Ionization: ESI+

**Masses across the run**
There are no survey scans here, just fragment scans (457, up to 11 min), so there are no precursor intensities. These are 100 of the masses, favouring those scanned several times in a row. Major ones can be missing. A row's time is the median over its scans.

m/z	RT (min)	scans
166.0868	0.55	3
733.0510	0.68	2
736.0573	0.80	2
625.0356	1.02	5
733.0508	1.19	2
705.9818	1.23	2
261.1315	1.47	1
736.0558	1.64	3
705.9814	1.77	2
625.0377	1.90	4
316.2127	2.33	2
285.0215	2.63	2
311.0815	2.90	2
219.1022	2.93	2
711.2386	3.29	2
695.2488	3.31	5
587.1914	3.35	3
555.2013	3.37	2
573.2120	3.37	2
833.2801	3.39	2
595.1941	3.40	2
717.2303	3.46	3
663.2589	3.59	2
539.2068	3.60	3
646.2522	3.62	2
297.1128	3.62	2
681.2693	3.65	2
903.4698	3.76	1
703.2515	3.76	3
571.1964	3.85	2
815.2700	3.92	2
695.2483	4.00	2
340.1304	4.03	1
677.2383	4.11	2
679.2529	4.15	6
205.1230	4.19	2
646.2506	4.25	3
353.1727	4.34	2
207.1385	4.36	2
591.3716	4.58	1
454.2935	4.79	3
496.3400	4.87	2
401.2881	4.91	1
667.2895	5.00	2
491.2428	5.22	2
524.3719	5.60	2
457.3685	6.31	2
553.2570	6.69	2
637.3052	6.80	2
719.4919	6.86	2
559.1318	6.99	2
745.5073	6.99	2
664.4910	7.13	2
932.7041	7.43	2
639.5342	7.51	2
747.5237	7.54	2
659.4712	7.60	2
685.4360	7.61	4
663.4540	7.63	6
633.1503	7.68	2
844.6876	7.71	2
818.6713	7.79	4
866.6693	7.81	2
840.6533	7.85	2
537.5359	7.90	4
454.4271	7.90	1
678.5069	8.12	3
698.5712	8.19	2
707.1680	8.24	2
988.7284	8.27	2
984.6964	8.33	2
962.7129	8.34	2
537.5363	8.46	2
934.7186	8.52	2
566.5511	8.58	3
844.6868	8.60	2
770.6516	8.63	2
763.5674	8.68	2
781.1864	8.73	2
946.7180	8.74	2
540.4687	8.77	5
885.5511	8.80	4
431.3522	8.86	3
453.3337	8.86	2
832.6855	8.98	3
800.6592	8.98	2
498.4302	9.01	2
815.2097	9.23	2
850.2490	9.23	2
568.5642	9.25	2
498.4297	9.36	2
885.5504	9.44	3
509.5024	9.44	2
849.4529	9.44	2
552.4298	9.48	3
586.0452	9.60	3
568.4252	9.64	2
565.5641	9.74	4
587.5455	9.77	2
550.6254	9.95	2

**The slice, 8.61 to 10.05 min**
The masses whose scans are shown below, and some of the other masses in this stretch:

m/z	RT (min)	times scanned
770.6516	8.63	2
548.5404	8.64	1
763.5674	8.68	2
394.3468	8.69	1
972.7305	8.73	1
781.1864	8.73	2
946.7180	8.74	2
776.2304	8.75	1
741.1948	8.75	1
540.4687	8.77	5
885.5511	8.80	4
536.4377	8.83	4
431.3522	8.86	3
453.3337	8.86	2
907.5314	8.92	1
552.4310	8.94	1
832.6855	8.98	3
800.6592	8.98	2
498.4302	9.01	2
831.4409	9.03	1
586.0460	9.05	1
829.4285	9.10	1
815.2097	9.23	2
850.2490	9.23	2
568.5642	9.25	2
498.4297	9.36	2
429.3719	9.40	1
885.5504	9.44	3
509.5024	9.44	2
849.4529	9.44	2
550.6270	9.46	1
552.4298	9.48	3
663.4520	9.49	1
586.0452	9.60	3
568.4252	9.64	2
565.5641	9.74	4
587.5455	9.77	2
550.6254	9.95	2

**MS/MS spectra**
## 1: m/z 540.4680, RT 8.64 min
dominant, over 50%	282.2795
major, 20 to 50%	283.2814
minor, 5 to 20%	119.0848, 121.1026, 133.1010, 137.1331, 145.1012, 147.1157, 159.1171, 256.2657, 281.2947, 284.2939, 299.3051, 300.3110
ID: Low-mass fragments fit 159.1171 C12H15+, 137.1331 C10H17+. No confident formula. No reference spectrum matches.

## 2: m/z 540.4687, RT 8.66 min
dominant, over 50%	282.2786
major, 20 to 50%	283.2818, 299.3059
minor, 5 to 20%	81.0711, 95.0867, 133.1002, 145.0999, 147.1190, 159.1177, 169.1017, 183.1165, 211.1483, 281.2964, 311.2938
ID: Low-mass fragments fit 169.1017 C13H13+, 159.1177 C12H15+. No confident formula. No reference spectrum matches.

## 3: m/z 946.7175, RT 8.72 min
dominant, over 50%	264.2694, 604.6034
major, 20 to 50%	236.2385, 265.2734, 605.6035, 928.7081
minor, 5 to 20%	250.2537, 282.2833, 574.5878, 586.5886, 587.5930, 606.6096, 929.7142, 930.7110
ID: The ion is C52H100NO13+. A better scan would help confirm this.

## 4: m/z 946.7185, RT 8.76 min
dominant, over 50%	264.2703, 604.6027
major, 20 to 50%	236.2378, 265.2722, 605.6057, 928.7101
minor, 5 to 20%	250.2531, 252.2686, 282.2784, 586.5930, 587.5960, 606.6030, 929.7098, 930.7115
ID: The ion is C52H100NO13+.

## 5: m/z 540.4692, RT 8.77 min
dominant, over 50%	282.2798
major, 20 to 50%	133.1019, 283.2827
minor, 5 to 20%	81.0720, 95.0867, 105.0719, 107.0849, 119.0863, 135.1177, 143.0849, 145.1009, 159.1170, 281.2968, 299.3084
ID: Low-mass fragments fit 135.1177 C10H15+, 133.1019 C10H13+, 119.0863 C9H11+. No confident formula. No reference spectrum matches.

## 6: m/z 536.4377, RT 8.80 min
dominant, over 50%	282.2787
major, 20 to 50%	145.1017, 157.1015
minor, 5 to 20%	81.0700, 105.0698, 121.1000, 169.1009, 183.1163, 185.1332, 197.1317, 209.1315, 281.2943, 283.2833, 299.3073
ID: Low-mass fragments fit 157.1015 C12H13+, 145.1017 C11H13+, 105.0698 C8H9+, 81.0700 C6H9+. No confident formula. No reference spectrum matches.

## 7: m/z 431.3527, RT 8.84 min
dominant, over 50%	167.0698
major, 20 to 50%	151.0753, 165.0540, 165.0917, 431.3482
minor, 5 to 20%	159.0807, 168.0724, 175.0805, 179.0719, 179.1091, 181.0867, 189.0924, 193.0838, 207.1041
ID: The ion is C28H47O3+. A better scan would help confirm this.

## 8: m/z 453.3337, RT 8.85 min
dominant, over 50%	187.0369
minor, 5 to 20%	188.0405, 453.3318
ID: Best ion formula, uncertain: C28H46NaO3+.
Ranked candidates for C28H46O3 [M+Na]+:
Cc1c(O)cc2c(c1C=O)OC(C)(CCCC(C)CCCC(C)CCCC(C)C)CC2 11%
Cc1cc(O)c(C=O)c2c1OC(C)(CCCC(C)CCCC(C)CCCC(C)C)CC2 10%
CC(=O)c1c(O)ccc2c1OC(C)(CCCC(C)CCCC(C)CCCC(C)C)CC2 6%
CC(=O)c1cc2c(cc1O)OC(C)(CCCC(C)CCCC(C)CCCC(C)C)CC2 4%
something else 69%
Peaks:
187.0369 C9H8NaO3+
453.3318 precursor

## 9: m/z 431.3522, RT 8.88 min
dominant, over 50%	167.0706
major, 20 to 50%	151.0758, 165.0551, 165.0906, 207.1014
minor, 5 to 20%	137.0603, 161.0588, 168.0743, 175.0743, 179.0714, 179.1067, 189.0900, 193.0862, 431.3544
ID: Ion C28H47O3+, likely [M+H]+ of C28H46O3; structure open.
Ranked candidates for C28H46O3 [M+H]+:
CC1=C(C)C2=C(CCC(C)(CCCC(C)CCCC(C)CCCC(C)C)O2)C(=O)C1=O 11%
CC(=CCC1=C(O)C(C)=C(C)C(=O)C1=O)CCCC(C)CCCC(C)CCCC(C)C 6%
Cc1c(O)cc2c(c1C)OC(C)(CCCC(C)CCCC(C)CCCC(C)C)CC2=O 5%
Cc1c(O)cc2c(c1C=O)OC(C)(CCCC(C)CCCC(C)CCCC(C)C)CC2 3%
something else 75%
Peaks:
137.0603 C8H9O2+
151.0758 C9H11O2+
165.0551 C9H9O3+
167.0706 C9H11O3+
179.0714 C10H11O3+
179.1067 C11H15O2+
193.0862 C11H13O3+
431.3544 precursor

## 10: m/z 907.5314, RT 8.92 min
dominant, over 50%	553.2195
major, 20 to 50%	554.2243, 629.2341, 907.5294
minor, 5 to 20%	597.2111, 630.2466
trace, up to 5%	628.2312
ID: Best ion formula, uncertain: C55H72N4NaO6+.
Ranked candidates for C55H72N4O6 [M+Na]+:
Pheophytin-b, C=Cc1c(C)c2cc3nc(c4c5[nH]c(cc6nc(cc1[nH]2)C(C=O)=C6CC)c(C)c5C(=O)C4C(=O)OC)C(CCC(=O)OCC=C(C)CCCC(C)CCCC(C)CCCC(C)C)C3C 13%
something else 87%
Peaks:
553.2195 C30H32N3NaO6+•
630.2466 C35H35N4NaO6+•
907.5294 precursor

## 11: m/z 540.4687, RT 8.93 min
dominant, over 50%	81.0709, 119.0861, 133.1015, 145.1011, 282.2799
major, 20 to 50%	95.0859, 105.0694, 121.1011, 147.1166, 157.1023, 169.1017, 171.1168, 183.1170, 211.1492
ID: Low-mass fragments fit 169.1017 C13H13+, 157.1023 C12H13+, 133.1015 C10H13+, 119.0861 C9H11+, 95.0859 C7H11+. No confident formula. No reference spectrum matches.

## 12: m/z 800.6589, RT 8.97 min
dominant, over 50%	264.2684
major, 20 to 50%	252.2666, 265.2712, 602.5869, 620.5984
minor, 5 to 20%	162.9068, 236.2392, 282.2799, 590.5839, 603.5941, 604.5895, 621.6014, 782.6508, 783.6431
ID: The ion is C46H90NO9+.

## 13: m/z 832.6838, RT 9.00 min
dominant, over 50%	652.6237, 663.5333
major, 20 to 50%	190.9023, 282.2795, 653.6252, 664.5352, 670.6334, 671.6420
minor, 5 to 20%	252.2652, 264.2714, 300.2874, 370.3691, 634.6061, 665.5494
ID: Precursor loses C6H10O5 to 670.6334, C6H12O6 to 652.6237. No confident formula. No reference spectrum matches.

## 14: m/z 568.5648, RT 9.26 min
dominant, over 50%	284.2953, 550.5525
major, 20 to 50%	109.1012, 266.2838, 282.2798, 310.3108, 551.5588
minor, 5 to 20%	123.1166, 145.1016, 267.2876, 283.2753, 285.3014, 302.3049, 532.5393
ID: Likely the lipid Cer 36:0;O2 (C36H73NO3, [M+H]+).

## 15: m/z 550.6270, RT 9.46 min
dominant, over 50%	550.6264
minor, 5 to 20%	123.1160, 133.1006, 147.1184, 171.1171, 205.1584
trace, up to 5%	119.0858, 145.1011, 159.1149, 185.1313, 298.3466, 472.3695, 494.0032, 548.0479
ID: Low-mass fragments fit 171.1171 C13H15+, 119.0858 C9H11+. No confident formula. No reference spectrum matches.

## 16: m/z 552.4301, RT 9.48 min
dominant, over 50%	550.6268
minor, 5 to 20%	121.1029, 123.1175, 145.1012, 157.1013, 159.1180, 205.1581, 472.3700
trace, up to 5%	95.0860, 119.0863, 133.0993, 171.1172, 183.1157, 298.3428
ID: Low-mass fragments fit 159.1180 C12H15+, 123.1175 C9H15+. No confident formula. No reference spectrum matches.

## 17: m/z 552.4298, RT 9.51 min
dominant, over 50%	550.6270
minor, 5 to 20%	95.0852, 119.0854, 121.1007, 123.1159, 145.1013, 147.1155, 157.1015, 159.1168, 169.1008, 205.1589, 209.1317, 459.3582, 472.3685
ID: Low-mass fragments fit 157.1015 C12H13+, 145.1013 C11H13+. No confident formula. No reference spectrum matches.

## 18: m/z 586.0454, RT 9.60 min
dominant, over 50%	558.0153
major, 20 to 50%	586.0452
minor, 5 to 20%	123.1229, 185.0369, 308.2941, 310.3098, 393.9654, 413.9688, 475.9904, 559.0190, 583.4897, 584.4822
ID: Precursor loses C2H4 to 558.0153. Candidate ion formulas, none certain: C15H23N3NaO16P2+, score 0.14. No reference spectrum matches.

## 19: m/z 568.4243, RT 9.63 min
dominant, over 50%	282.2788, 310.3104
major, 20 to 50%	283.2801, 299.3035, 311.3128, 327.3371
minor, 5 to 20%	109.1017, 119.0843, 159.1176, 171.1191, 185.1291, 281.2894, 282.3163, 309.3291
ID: Low-mass fragments fit 159.1176 C12H15+, 109.1017 C8H13+. No confident formula. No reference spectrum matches.

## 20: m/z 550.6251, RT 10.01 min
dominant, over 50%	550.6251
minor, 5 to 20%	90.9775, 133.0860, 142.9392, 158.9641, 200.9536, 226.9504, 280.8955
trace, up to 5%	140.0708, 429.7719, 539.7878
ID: Likely inorganic or metal-containing ion.

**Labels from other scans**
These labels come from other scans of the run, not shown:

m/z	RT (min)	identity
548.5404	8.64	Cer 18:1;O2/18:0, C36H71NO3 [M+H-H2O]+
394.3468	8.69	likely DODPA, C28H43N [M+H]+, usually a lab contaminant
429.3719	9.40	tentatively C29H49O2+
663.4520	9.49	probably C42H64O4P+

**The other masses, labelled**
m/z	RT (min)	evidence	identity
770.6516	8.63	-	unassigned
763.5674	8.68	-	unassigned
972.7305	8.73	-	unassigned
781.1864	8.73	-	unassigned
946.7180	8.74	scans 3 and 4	probably C52H100NO13+
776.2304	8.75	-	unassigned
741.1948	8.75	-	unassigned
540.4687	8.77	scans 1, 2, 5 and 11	unassigned
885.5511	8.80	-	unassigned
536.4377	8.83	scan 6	unassigned
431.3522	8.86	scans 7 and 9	probably C28H46O3 [M+H]+
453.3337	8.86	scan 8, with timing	probably [M+Na]+ of the molecule that gives 431.3522 (C28H46O3)
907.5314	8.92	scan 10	tentatively C55H72N4NaO6+
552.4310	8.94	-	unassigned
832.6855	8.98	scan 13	unassigned
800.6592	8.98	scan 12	probably C46H90NO9+
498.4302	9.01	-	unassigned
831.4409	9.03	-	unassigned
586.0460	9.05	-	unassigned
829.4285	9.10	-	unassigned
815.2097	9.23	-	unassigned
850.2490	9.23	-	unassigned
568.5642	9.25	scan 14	likely Cer 36:0;O2, C36H73NO3 [M+H]+
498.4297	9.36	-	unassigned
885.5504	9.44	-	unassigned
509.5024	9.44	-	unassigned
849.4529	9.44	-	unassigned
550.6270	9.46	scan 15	unassigned
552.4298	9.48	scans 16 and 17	unassigned
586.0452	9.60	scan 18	unassigned
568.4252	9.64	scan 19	unassigned
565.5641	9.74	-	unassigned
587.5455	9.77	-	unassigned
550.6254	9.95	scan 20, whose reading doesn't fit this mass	unassigned

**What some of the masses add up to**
- At 8.86 min, 2 masses probably come from one molecule, C28H46O3: 431.3522 [M+H]+ and 453.3337 [M+Na]+.